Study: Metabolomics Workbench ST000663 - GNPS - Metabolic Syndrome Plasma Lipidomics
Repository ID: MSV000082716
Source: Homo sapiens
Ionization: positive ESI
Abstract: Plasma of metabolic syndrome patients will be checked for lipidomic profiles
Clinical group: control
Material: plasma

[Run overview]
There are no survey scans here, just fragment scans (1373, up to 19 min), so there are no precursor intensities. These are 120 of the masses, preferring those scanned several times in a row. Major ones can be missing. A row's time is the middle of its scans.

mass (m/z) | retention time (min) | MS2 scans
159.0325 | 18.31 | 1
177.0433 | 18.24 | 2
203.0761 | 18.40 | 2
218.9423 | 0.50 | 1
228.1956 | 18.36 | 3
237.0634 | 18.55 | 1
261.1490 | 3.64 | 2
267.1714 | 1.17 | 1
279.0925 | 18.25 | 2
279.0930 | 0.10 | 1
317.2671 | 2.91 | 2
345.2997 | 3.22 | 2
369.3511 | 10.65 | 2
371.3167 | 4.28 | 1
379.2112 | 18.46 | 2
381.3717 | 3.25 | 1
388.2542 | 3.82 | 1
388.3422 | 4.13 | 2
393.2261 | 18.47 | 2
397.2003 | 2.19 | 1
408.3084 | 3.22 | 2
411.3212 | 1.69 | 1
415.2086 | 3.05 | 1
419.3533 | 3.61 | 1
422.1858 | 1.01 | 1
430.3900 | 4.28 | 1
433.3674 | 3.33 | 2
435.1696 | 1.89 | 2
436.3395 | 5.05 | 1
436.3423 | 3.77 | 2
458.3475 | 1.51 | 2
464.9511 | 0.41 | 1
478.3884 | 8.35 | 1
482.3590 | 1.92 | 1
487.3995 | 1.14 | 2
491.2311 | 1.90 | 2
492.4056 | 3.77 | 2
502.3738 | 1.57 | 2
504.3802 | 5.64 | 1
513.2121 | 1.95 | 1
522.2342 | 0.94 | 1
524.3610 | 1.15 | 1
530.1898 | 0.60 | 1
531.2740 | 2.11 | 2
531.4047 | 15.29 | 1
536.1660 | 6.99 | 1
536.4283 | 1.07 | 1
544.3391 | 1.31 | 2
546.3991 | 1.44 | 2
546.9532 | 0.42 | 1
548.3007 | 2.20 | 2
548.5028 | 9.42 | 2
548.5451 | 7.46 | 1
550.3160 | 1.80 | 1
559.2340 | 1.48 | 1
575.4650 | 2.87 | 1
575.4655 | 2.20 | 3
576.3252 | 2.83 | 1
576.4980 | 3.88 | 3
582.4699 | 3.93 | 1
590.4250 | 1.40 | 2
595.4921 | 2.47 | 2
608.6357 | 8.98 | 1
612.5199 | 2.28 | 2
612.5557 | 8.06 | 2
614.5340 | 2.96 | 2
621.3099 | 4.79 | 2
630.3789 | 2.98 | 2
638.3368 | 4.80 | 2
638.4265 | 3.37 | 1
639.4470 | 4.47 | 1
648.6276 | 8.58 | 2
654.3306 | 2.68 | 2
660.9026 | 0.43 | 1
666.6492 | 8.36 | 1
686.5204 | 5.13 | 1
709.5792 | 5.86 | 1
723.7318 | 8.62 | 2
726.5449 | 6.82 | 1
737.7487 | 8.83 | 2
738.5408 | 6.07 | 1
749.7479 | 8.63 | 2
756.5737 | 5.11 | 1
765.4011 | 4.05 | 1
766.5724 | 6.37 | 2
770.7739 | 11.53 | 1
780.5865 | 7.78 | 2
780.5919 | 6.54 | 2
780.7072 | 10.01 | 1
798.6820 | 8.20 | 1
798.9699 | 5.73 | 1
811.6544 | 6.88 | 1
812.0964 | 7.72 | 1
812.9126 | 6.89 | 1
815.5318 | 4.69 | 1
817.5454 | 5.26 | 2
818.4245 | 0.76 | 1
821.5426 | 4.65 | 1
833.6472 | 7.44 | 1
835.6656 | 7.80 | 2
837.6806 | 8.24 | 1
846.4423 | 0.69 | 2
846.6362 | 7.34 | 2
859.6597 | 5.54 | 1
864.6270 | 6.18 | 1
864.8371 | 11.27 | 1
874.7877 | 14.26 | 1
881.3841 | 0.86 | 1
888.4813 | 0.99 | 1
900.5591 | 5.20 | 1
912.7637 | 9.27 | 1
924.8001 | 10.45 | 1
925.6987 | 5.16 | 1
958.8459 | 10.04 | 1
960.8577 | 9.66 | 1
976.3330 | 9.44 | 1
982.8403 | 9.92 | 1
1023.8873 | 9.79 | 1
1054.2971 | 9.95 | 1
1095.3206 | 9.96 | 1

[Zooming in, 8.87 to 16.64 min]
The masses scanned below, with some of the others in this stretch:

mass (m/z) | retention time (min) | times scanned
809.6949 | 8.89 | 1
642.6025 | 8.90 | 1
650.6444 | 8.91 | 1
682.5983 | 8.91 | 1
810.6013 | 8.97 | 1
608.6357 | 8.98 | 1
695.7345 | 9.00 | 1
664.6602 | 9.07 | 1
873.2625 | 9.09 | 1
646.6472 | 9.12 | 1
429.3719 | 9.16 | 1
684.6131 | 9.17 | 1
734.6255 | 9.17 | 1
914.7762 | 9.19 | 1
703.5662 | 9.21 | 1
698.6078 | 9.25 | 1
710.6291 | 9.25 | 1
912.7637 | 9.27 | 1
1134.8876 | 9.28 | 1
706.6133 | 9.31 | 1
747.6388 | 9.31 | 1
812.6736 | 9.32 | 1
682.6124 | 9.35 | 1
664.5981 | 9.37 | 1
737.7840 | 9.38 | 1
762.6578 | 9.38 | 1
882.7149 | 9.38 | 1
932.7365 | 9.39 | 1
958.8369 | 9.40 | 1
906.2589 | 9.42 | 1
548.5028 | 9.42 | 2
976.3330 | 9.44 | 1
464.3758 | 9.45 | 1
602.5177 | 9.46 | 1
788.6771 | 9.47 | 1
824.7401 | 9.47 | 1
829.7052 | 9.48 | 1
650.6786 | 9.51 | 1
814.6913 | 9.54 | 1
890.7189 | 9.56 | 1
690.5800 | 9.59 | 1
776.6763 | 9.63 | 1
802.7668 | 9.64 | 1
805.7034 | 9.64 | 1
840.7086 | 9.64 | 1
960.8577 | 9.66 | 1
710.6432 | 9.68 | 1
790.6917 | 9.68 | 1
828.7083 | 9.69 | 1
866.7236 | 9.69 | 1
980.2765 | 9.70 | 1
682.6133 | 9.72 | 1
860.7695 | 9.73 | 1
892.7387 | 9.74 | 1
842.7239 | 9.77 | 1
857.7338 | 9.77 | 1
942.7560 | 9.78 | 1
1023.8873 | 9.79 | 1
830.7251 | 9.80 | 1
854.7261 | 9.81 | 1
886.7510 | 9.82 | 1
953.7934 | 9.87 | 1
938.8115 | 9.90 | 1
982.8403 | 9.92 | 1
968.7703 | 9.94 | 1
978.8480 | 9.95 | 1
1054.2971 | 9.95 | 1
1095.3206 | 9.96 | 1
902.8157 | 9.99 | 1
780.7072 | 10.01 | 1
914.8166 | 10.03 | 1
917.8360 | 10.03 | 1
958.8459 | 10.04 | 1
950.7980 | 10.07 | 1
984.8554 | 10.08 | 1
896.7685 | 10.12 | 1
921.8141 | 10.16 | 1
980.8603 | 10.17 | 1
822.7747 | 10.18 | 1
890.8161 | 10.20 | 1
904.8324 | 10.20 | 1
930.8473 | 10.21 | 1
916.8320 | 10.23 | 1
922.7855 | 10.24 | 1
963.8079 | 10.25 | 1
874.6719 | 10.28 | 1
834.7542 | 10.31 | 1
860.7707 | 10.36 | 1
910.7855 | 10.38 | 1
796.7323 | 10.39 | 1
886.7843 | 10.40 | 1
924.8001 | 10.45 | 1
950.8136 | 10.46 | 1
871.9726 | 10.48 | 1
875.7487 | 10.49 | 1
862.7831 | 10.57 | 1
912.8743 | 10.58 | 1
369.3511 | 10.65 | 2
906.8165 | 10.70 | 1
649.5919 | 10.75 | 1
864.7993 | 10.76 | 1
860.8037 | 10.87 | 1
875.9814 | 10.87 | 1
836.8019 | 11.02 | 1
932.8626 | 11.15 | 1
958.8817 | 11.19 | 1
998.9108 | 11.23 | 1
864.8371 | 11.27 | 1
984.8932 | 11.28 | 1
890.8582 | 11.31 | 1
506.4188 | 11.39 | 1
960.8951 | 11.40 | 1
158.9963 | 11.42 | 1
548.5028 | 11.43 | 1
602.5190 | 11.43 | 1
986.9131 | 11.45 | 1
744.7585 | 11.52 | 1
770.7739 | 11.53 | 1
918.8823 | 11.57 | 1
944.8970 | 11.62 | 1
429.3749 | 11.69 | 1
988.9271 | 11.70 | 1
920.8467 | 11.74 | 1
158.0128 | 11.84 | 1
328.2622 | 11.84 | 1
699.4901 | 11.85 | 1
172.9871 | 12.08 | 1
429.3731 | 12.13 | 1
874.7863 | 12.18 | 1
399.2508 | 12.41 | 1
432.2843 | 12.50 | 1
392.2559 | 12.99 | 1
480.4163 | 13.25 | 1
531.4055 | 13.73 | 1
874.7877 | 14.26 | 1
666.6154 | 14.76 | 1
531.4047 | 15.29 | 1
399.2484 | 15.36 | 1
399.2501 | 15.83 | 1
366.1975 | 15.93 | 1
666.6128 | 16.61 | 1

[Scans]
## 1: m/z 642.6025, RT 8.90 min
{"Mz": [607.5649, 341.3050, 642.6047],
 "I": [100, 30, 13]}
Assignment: [M+NH4]+ of DG 18:0_18:0, C39H76O5 (rule-based lipid annotation). The spectrum gives chain length, not branching or attachment site.
Fragment ions: 341.3050 C21H41O3+; 607.5649 C39H75O4+; 642.6047 precursor

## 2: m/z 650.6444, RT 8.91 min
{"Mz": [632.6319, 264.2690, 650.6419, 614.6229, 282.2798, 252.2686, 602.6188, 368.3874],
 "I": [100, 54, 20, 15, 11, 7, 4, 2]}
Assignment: Lipid: Cer 18:1;O2/24:0 (C42H83NO3, [M+H]+).
Fragment ions: 252.2686 C17H34N+; 264.2690 C18H34N+; 282.2798 C18H36NO+; 614.6229 C42H80NO+; 632.6319 C42H82NO2+; 650.6419 precursor

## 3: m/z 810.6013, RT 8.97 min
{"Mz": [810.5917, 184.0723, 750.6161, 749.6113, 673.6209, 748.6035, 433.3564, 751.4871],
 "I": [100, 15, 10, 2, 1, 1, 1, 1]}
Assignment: [M+H]+ of PC 38:4, C46H84NO8P (rule-based lipid annotation). Sum composition; the individual chains are not resolved.
Fragment ions: 748.6035 C45H83NO5P+; 749.6113 C45H84NO5P+•

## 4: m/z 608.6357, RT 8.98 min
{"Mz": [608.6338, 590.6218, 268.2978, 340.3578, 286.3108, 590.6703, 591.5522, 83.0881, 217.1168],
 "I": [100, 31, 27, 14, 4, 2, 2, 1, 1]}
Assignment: Likely formula C40H81NO2 ([M+H]+, ion C40H82NO2+). Confidence 1.00. Class: Fatty Acyls.
Fragment ions: 286.3108 C18H40NO+; 340.3578 C22H46NO+; 590.6218 C40H80NO+; 608.6338 precursor

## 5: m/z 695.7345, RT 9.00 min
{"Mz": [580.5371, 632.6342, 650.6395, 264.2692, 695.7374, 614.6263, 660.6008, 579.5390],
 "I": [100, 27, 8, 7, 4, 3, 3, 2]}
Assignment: Reads as inorganic or metal-containing ion. Confidence 0.80.

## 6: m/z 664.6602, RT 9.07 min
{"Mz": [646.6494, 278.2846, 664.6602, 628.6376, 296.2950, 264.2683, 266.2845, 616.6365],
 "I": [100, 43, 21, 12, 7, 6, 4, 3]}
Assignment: Likely formula C43H85NO3 ([M+H]+, ion C43H86NO3+). Confidence 0.99. Class: Sphingolipids.
Fragment ions: 264.2683 C18H34N+; 266.2845 C18H36N+; 278.2846 C19H36N+; 296.2950 C19H38NO+; 628.6376 C43H82NO+; 646.6494 C43H84NO2+; 664.6602 precursor

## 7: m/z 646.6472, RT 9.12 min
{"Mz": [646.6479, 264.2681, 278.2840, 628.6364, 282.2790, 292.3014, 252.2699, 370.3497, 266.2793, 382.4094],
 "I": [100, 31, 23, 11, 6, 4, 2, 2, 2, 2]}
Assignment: Elutes with scan 6, and together they fit one molecule, C43H85NO3, as [M+H]+ there and [M+H-H2O]+ here. That would make the ion C43H84NO2+.
Fragment ions: 252.2699 C17H34N+; 264.2681 C18H34N+; 278.2840 C19H36N+; 282.2790 C18H36NO+; 292.3014 C20H38N+; 628.6364 C43H82NO+; 646.6479 precursor

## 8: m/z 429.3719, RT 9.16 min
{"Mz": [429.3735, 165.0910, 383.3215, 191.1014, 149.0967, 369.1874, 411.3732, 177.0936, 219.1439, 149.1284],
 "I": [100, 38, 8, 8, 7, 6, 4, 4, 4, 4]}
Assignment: Ion formula C29H49O2+; adduct and structure open. Confidence 0.98.
Fragment ions: 149.0967 C10H13O+; 165.0910 C10H13O2+; 429.3735 precursor

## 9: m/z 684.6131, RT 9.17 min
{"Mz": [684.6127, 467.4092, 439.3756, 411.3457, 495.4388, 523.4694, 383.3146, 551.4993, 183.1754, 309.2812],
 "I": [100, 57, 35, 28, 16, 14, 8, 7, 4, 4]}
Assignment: triacylglycerol; TG 38:0; C41H78O6; [M+NH4]+.
Fragment ions: 183.1754 C12H23O+; 309.2812 C20H37O2+; 383.3146 C23H43O4+; 411.3457 C25H47O4+; 467.4092 C29H55O4+; 495.4388 C31H59O4+; 684.6127 precursor

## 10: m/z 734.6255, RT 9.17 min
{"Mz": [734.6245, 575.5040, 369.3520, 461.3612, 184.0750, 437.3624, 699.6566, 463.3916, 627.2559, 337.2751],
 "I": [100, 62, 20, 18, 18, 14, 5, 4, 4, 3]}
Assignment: Level 4: C45H84NO6+.
Fragment ions: 184.0750 C12H10NO+; 337.2751 C21H37O3+; 369.3520 C27H45+; 437.3624 C27H49O4+; 461.3612 C29H49O4+; 575.5040 C37H67O4+; 734.6245 precursor

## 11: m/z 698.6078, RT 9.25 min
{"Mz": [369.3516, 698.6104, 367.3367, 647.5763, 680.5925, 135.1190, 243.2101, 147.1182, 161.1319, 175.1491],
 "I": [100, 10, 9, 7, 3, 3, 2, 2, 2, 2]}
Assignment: Likely formula C45H76O4 ([M+NH4]+, ion C45H80NO4+). Confidence 0.96. Class: Steroids and steroid derivatives.
Fragment ions: 367.3367 C27H43+; 369.3516 C27H45+; 698.6104 precursor

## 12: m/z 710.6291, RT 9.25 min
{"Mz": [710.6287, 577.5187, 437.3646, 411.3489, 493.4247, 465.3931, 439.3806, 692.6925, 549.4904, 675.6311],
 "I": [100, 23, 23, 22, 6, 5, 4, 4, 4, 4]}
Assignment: Level 3: TG 40:1 | C43H80O6 | [M+NH4]+.
Fragment ions: 411.3489 C25H47O4+; 437.3646 C27H49O4+; 439.3806 C27H51O4+; 465.3931 C29H53O4+; 493.4247 C31H57O4+; 549.4904 C35H65O4+; 577.5187 C37H69O4+; 710.6287 precursor

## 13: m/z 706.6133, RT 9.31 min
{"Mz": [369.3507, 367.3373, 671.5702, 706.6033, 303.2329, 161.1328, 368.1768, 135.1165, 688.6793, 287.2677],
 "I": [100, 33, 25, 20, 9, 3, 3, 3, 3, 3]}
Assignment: [M+NH4]+ of CE 20:4;O, C47H76O3. Confidence 0.98.
Fragment ions: 303.2329 C20H31O2+; 367.3373 C27H43+; 369.3507 C27H45+

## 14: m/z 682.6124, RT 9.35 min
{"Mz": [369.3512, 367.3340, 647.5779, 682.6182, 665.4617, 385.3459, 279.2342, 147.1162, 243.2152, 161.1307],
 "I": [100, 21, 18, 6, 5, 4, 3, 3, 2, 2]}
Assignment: [M+NH4]+ of CE 18:2;O, C45H76O3. Confidence 0.96.
Fragment ions: 369.3512 C27H45+; 385.3459 C27H45O+; 647.5779 C45H75O2+; 682.6182 precursor

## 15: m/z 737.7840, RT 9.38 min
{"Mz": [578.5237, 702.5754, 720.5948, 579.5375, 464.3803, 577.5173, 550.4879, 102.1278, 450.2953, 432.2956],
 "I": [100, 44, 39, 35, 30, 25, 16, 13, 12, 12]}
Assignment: By mass alone: 102.1278 C6H16N+. No confident formula. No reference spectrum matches.

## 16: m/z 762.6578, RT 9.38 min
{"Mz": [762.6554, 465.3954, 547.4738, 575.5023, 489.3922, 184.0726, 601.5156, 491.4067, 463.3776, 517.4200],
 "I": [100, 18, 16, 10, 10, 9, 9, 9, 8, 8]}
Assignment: [M+NH4]+ of TG 44:3, C47H84O6 (rule-based lipid annotation). Sum composition; the individual chains are not resolved.
Fragment ions: 463.3776 C29H51O4+; 465.3954 C29H53O4+; 489.3922 C31H53O4+; 547.4738 C35H63O4+; 575.5023 C37H67O4+; 762.6554 precursor

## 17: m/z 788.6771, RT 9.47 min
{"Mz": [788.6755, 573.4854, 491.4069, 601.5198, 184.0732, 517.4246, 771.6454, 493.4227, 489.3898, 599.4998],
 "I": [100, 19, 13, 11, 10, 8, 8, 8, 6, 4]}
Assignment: Level 3: TG 46:4 | C49H86O6 | [M+NH4]+. Sum composition; the individual chains are not resolved.
Fragment ions: 493.4227 C31H57O4+; 517.4246 C33H57O4+; 573.4854 C37H65O4+; 601.5198 C39H69O4+; 788.6755 precursor

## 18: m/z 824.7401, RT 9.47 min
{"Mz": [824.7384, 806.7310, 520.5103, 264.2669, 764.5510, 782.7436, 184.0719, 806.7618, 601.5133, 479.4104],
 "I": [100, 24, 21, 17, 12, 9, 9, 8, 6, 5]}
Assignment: Mass differences fit H2O to 806.7310. No confident formula. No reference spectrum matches.

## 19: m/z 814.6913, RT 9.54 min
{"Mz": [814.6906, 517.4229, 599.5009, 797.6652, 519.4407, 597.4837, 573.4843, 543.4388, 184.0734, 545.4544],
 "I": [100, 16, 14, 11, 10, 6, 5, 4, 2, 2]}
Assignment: Lipid: TG 48:5 (C51H88O6, [M+NH4]+).
Fragment ions: 517.4229 C33H57O4+; 519.4407 C33H59O4+; 543.4388 C35H59O4+; 545.4544 C35H61O4+; 599.5009 C39H67O4+; 797.6652 C51H89O6+; 814.6906 precursor

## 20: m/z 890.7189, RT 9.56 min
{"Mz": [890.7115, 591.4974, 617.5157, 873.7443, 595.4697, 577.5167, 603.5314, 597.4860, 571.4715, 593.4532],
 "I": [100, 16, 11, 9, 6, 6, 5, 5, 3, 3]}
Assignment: [M+NH4]+ of TG 54:9, C57H92O6 (rule-based lipid annotation). Only the total of carbons and double bonds is known.
Fragment ions: 571.4715 C37H63O4+; 577.5167 C37H69O4+; 591.4974 C37H67O5+; 595.4697 C39H63O4+; 597.4860 C39H65O4+; 617.5157 C39H69O5+

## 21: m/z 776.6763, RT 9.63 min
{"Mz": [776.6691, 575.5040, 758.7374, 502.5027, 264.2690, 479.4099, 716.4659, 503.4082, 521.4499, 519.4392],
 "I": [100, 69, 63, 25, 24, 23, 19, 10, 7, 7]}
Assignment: Level 4: C48H90NO6+.
Fragment ions: 264.2690 C18H34N+; 479.4099 C30H55O4+; 503.4082 C32H55O4+; 519.4392 C33H59O4+; 575.5040 C37H67O4+; 776.6691 precursor

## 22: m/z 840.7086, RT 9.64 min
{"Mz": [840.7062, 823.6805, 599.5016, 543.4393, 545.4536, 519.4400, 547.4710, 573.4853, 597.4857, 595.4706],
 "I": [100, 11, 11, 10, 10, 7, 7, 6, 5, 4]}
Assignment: triacylglycerol; TG 50:6; C53H90O6; [M+NH4]+. Only the total of carbons and double bonds is known.
Fragment ions: 519.4400 C33H59O4+; 543.4393 C35H59O4+; 547.4710 C35H63O4+; 573.4853 C37H65O4+; 595.4706 C39H63O4+; 597.4857 C39H65O4+; 599.5016 C39H67O4+; 823.6805 C53H91O6+; 840.7062 precursor

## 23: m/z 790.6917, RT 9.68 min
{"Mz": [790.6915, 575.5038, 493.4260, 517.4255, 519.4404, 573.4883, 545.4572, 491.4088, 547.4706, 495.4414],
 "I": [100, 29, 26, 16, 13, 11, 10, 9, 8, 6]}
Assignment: Lipid: TG 46:3 (C49H88O6, [M+NH4]+). Only the total of carbons and double bonds is known.
Fragment ions: 491.4088 C31H55O4+; 493.4260 C31H57O4+; 495.4414 C31H59O4+; 517.4255 C33H57O4+; 519.4404 C33H59O4+; 545.4572 C35H61O4+; 547.4706 C35H63O4+; 573.4883 C37H65O4+; 575.5038 C37H67O4+; 790.6915 precursor

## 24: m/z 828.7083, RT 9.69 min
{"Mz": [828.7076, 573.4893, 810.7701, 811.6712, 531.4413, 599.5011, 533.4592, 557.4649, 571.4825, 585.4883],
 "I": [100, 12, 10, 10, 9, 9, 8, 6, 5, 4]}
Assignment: Ion formula C52H94NO6+; adduct and structure open. Confidence 0.93. Class: Glycerolipids.
Fragment ions: 531.4413 C34H59O4+; 533.4592 C34H61O4+; 573.4893 C37H65O4+; 585.4883 C38H65O4+; 599.5011 C39H67O4+; 828.7076 precursor

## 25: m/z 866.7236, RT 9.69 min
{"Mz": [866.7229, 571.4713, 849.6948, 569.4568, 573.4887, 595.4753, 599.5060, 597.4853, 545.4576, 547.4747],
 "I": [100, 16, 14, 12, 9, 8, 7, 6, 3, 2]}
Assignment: Lipid: TG 52:7 (C55H92O6, [M+NH4]+). Only the total of carbons and double bonds is known.
Fragment ions: 545.4576 C35H61O4+; 547.4747 C35H63O4+; 569.4568 C37H61O4+; 571.4713 C37H63O4+; 573.4887 C37H65O4+; 595.4753 C39H63O4+; 597.4853 C39H65O4+; 599.5060 C39H67O4+; 849.6948 C55H93O6+; 866.7229 precursor

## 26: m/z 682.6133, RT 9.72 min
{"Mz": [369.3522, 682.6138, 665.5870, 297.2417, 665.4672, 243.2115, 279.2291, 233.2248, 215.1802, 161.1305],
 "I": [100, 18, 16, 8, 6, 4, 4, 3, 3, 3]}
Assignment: [M+NH4]+ of CE 18:2;O, C45H76O3. Confidence 0.97.
Fragment ions: 243.2115 C18H27+; 297.2417 C18H33O3+; 369.3522 C27H45+; 665.5870 C45H77O3+; 682.6138 precursor

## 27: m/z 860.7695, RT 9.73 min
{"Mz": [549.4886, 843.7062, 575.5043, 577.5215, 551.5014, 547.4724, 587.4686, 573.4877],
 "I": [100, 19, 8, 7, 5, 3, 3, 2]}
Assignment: Likely formula C54H98O6 ([M+NH4]+, ion C54H102NO6+). Confidence 0.95. Class: Glycerolipids.
Fragment ions: 549.4886 C35H65O4+; 551.5014 C35H67O4+; 575.5043 C37H67O4+; 577.5215 C37H69O4+

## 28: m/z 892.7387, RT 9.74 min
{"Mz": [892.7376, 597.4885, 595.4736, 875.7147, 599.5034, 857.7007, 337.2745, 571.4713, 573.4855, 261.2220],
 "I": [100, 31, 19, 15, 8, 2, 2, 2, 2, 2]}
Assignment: [M+NH4]+ of TG 54:8, C57H94O6 (rule-based lipid annotation).
Fragment ions: 261.2220 C18H29O+; 337.2745 C21H37O3+; 571.4713 C37H63O4+; 573.4855 C37H65O4+; 595.4736 C39H63O4+; 597.4885 C39H65O4+; 599.5034 C39H67O4+; 857.7007 C57H93O5+; 875.7147 C57H95O6+; 892.7376 precursor

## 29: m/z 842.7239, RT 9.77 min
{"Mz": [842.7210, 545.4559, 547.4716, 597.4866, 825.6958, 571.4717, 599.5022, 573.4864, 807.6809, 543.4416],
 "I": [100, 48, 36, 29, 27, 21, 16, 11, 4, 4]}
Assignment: triacylglycerol; TG 50:5; C53H92O6; [M+NH4]+.
Fragment ions: 543.4416 C35H59O4+; 545.4559 C35H61O4+; 547.4716 C35H63O4+; 571.4717 C37H63O4+; 573.4864 C37H65O4+; 597.4866 C39H65O4+; 599.5022 C39H67O4+; 825.6958 C53H93O6+; 842.7210 precursor

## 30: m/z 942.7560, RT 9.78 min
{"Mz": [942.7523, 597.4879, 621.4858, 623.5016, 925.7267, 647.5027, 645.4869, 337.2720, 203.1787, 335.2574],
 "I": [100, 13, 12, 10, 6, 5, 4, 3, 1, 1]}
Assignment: [M+NH4]+ of TG 58:11, C61H96O6 (rule-based lipid annotation).
Fragment ions: 203.1787 C15H23+; 335.2574 C21H35O3+; 337.2720 C21H37O3+; 597.4879 C39H65O4+; 621.4858 C41H65O4+; 623.5016 C41H67O4+; 645.4869 C43H65O4+; 647.5027 C43H67O4+; 925.7267 C61H97O6+; 942.7523 precursor

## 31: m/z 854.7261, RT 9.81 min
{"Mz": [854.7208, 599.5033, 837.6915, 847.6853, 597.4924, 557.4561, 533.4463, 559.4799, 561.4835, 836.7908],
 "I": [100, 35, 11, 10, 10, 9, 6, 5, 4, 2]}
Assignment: Lipid: TG 51:6 (C54H92O6, [M+NH4]+). Only the total of carbons and double bonds is known.
Fragment ions: 533.4463 C33H59NO4+•; 557.4561 C36H61O4+; 597.4924 C39H65O4+; 599.5033 C39H67O4+; 854.7208 precursor

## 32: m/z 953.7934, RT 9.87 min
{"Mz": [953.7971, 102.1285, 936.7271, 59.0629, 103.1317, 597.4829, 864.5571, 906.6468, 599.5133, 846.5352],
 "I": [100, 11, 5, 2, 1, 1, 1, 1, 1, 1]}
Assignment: Ion formula C59H105N2O7+; adduct and structure open. Another ion of the same compound would help confirm this. Confidence 0.94.
Fragment ions: 102.1285 C6H16N+; 597.4829 C34H65N2O6+; 599.5133 C38H67N2O3+; 953.7971 precursor

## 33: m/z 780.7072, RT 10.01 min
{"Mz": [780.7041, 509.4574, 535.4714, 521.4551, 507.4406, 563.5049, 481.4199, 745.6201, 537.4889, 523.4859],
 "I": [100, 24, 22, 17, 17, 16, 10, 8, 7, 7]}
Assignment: Ion formula C48H94NO6+; adduct and structure open. Confidence 1.00. Class: Glycerolipids.
Fragment ions: 507.4406 C32H59O4+; 509.4574 C32H61O4+; 521.4551 C33H61O4+; 535.4714 C34H63O4+; 537.4889 C34H65O4+; 563.5049 C36H67O4+; 780.7041 precursor

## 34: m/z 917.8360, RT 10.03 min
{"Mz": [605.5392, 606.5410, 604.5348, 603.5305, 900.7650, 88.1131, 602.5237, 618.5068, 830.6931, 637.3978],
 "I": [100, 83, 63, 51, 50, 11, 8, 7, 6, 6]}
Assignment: Tentative composition C58H110NO6+. What was isolated is the M+1 isotope of that ion.

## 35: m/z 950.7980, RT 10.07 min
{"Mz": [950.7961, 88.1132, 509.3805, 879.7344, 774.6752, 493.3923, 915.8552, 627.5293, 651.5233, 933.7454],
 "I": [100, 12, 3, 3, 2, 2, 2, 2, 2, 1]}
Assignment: By mass alone: 88.1132 C5H14N+. No confident formula. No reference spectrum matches.

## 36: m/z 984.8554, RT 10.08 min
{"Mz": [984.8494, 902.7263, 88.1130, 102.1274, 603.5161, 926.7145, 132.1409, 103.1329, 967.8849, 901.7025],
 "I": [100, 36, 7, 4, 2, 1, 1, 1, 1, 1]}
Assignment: By mass alone: 102.1274 C6H16N+, 88.1130 C5H14N+. No confident formula. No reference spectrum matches.

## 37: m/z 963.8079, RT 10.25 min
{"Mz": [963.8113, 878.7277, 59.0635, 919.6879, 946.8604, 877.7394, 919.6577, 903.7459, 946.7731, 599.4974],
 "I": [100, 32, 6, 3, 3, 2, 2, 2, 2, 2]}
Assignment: Tentative composition C61H107N2O6+. Another ion of the same compound would help confirm this. Confidence 0.81.
Fragment ions: 599.4974 C34H67N2O6+; 878.7277 C56H96NO6+; 903.7459 C59H99O6+; 963.8113 precursor

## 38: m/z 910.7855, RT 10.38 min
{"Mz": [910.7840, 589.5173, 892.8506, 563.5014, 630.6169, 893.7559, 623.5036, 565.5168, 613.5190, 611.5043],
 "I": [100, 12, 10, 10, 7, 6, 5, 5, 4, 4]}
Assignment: Ion formula C58H104NO6+; adduct and structure open. Confidence 0.99. Class: Glycerolipids.
Fragment ions: 563.5014 C36H67O4+; 565.5168 C36H69O4+; 589.5173 C38H69O4+; 611.5043 C40H67O4+; 613.5190 C40H69O4+; 623.5036 C41H67O4+; 630.6169 C42H80NO2+; 893.7559 C58H101O6+; 910.7840 precursor

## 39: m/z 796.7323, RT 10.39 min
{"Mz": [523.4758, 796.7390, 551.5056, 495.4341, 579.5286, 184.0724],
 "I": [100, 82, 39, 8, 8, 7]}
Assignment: Likely formula C49H94O6 ([M+NH4]+, ion C49H98NO6+). Confidence 0.97.
Fragment ions: 523.4758 C33H63O4+; 551.5056 C35H67O4+; 796.7390 precursor

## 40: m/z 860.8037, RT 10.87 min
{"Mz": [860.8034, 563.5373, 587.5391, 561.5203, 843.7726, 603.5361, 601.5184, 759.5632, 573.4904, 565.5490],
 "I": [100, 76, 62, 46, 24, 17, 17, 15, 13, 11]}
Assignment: Tentative composition C55H106NO5+. Another ion of the same compound would help confirm this. Confidence 0.87.
Fragment ions: 563.5373 C37H71O3+; 587.5391 C39H71O3+; 603.5361 C39H71O4+; 860.8034 precursor

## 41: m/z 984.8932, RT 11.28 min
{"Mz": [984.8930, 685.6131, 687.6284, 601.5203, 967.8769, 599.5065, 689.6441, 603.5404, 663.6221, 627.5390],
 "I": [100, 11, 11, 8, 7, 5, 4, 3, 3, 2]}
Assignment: Ion formula C63H118NO6+; adduct and structure open. Confidence 1.00.
Fragment ions: 599.5065 C39H67O4+; 601.5203 C39H69O4+; 627.5390 C41H71O4+; 685.6131 C45H81O4+; 687.6284 C45H83O4+; 689.6441 C45H85O4+; 967.8769 C63H115O6+; 984.8930 precursor

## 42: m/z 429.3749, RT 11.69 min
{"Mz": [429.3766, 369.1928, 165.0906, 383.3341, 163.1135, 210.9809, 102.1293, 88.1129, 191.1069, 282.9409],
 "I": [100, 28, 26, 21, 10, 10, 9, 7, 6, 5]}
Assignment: Ion formula C29H49O2+; adduct and structure open. This scan alone may not settle the call.

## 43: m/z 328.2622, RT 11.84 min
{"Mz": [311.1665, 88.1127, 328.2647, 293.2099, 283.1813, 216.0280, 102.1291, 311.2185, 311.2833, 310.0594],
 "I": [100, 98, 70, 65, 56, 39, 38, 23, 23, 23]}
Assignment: By mass alone: 88.1127 C5H14N+. No confident formula. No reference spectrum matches.

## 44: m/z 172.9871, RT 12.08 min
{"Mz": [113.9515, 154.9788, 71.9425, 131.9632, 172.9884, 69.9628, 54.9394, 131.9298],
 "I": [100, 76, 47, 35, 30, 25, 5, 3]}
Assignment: Reads as inorganic or metal-containing ion. Confidence 0.80.

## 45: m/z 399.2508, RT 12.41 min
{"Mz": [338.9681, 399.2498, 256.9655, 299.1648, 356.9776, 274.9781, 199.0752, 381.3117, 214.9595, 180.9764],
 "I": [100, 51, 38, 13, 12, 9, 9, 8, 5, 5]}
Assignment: Tentative composition C18H40O7P+. Much of the strong signal is not assigned to this ion.

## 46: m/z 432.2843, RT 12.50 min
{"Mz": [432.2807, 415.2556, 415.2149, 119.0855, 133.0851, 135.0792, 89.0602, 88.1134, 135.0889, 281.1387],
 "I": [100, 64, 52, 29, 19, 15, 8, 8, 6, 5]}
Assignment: By mass alone: 119.0855 C9H11+, 89.0602 C4H9O2+. No confident formula. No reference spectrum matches.

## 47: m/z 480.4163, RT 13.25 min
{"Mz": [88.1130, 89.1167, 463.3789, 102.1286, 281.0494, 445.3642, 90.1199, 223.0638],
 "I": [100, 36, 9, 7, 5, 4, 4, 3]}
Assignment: By mass alone: 102.1286 C6H16N+, 88.1130 C5H14N+. No confident formula. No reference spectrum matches.

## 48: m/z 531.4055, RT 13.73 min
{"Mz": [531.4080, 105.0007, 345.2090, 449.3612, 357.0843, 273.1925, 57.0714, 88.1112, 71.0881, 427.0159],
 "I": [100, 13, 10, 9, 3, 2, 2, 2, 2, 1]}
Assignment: Tentative composition C30H59O5S+. This scan alone may not settle the call. Confidence 0.85.
Candidates for C30H58O5S [M+H]+, with the chance of each: 0.24 Didodecyl 3,3'-sulphinylbispropionate, CCCCCCCCCCCCOC(=O)CC[S+]([O-])CCC(=O)OCCCCCCCCCCCC; 0.04 CCCCCCCCCCCCOC(=O)CCSCC(O)C(=O)OCCCCCCCCCCCC; 0.04 CCCCCCCCCCCCOC(=O)CCSCCC(=O)OCCCCCCC(O)CCCCC; 0.68 something else
Fragment ions: 105.0007 C3H5O2S+; 345.2090 C18H33O4S+; 449.3612 C28H49O4+; 531.4080 precursor

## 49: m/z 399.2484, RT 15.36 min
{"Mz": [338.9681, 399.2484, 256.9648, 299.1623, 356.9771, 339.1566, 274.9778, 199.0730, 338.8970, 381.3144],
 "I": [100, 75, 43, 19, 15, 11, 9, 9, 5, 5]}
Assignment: Tentative composition C18H40O7P+. Much of the strong signal is not assigned to this ion.

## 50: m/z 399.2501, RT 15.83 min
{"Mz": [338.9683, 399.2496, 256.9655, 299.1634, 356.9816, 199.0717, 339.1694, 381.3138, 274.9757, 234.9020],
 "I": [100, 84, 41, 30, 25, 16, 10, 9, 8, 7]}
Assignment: Tentative composition C18H40O7P+.

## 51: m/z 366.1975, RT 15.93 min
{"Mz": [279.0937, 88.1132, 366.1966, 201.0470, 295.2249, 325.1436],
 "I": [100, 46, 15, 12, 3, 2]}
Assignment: By mass alone: 88.1132 C5H14N+. Formula candidates: C24H29ClN+, score 0.21. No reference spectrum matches.

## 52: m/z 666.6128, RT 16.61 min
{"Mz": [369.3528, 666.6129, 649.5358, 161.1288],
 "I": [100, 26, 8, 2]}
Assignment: Tentative composition C45H80NO2+. This scan alone may not settle the call. Confidence 0.72.
Fragment ions: 369.3528 C27H45+; 666.6129 precursor

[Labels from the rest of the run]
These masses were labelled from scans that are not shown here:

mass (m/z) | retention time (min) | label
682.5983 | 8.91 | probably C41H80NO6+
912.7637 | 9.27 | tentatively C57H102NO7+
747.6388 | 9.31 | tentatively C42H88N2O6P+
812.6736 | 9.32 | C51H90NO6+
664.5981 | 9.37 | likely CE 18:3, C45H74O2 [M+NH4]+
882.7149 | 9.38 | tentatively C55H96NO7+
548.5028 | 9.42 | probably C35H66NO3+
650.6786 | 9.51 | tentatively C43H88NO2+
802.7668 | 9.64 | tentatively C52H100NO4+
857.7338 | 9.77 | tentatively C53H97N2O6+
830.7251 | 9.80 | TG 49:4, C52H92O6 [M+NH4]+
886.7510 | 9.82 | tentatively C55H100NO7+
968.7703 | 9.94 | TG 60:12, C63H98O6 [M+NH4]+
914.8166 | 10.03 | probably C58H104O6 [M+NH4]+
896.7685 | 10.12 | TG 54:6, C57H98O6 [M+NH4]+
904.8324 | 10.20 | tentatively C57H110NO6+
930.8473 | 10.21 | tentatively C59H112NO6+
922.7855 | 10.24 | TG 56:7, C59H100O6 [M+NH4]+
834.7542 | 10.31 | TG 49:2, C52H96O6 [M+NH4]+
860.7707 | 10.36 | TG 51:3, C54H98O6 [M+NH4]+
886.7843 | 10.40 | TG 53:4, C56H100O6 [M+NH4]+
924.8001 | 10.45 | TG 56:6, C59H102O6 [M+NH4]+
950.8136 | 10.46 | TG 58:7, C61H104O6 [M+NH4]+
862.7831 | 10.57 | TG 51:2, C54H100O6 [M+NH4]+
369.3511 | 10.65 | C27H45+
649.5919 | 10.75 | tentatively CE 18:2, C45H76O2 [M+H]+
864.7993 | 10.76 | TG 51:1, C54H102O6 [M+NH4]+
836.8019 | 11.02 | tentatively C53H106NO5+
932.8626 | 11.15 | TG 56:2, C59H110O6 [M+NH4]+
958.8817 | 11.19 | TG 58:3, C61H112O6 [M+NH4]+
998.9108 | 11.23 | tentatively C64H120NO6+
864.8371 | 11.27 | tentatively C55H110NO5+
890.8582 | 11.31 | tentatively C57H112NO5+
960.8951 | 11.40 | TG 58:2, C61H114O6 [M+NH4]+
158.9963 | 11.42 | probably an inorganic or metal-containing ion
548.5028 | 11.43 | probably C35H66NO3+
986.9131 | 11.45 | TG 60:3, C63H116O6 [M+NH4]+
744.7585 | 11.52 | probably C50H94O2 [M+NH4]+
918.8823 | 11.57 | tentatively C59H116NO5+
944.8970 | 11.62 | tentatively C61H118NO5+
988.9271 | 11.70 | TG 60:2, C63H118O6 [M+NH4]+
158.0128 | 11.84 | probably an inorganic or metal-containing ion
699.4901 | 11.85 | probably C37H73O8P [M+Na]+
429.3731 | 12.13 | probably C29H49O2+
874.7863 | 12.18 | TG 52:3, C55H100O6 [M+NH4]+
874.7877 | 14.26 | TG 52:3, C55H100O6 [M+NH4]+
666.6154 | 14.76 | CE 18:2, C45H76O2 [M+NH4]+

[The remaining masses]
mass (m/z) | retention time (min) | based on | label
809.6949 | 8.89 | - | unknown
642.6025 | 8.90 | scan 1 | DG 18:0_18:0, C39H76O5 [M+NH4]+
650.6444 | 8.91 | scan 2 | Cer 18:1;O2/24:0, C42H83NO3 [M+H]+
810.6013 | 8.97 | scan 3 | PC 38:4, C46H84NO8P [M+H]+
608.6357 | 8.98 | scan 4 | probably C40H81NO2 [M+H]+
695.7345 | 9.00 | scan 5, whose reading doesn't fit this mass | unknown
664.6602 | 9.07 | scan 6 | probably C43H85NO3 [M+H]+
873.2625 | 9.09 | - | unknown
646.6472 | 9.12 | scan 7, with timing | probably [M+H-H2O]+ of the molecule that gives 664.6602 (C43H85NO3)
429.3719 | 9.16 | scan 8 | C29H49O2+
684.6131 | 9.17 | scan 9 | TG 38:0, C41H78O6 [M+NH4]+
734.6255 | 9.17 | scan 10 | C45H84NO6+
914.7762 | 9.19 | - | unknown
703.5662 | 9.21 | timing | probably [M+Na]+ of the molecule that gives 698.6078 (C45H76O4)
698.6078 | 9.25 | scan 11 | probably C45H76O4 [M+NH4]+
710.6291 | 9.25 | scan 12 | TG 40:1, C43H80O6 [M+NH4]+
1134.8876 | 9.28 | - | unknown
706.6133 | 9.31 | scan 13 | CE 20:4;O, C47H76O3 [M+NH4]+
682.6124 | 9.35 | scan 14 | CE 18:2;O, C45H76O3 [M+NH4]+
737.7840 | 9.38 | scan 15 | unknown
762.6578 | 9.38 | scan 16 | TG 44:3, C47H84O6 [M+NH4]+
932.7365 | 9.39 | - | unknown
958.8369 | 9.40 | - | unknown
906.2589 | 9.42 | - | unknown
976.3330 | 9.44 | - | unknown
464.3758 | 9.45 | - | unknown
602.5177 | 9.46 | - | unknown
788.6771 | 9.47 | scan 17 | TG 46:4, C49H86O6 [M+NH4]+
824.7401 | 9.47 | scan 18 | unknown
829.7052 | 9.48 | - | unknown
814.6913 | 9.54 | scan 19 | TG 48:5, C51H88O6 [M+NH4]+
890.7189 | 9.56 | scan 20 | TG 54:9, C57H92O6 [M+NH4]+
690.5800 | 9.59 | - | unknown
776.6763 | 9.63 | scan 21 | C48H90NO6+
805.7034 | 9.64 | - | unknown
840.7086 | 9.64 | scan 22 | TG 50:6, C53H90O6 [M+NH4]+
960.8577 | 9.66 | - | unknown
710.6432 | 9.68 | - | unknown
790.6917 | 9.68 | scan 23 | TG 46:3, C49H88O6 [M+NH4]+
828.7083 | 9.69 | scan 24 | C52H94NO6+
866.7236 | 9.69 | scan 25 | TG 52:7, C55H92O6 [M+NH4]+
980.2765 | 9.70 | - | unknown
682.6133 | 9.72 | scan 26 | CE 18:2;O, C45H76O3 [M+NH4]+
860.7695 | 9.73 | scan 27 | probably C54H98O6 [M+NH4]+
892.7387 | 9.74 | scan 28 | TG 54:8, C57H94O6 [M+NH4]+
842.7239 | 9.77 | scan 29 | TG 50:5, C53H92O6 [M+NH4]+
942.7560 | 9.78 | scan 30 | TG 58:11, C61H96O6 [M+NH4]+
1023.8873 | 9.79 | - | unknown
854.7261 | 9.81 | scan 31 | TG 51:6, C54H92O6 [M+NH4]+
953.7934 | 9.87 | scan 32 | probably C59H105N2O7+
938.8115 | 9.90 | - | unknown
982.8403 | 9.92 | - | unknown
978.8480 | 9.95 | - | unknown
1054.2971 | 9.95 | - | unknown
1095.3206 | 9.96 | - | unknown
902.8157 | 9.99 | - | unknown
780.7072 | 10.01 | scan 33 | C48H94NO6+
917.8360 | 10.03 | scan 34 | perhaps an isotope peak of C58H110NO6+
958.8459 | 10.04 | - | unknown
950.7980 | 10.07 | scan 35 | unknown
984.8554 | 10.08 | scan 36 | unknown
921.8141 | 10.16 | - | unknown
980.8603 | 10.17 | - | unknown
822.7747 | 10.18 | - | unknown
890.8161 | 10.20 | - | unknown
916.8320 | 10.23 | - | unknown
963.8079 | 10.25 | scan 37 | tentatively C61H107N2O6+
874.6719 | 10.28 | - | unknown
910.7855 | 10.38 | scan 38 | C58H104NO6+
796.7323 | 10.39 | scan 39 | probably C49H94O6 [M+NH4]+
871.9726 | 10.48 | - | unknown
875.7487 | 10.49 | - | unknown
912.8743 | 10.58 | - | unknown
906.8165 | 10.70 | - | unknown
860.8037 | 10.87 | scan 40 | tentatively C55H106NO5+
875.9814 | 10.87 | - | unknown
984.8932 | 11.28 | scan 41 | C63H118NO6+
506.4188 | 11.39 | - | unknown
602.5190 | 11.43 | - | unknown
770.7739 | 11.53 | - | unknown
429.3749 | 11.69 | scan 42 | probably C29H49O2+
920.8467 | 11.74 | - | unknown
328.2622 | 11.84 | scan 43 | unknown
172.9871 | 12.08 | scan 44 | probably an inorganic or metal-containing ion
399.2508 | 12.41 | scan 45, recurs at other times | tentatively C18H40O7P+ (the spectrum may be mixed) (perhaps background, or a peak's tail)
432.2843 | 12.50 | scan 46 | unknown
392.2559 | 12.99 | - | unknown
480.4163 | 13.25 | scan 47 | unknown
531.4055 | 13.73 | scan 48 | tentatively C30H59O5S+
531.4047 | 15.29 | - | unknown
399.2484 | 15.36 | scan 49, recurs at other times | tentatively C18H40O7P+ (the spectrum may be mixed) (perhaps background, or a peak's tail)
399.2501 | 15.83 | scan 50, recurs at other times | tentatively C18H40O7P+ (perhaps background, or a peak's tail)
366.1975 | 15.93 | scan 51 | unknown
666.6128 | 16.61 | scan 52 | tentatively C45H80NO2+

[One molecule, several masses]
- At 9.07 min, 2 masses probably come from one molecule, C43H85NO3: 664.6602 [M+H]+ and 646.6472 [M+H-H2O]+.
- At 9.25 min, 2 masses probably come from one molecule, C45H76O4: 698.6078 [M+NH4]+ and 703.5662 [M+Na]+.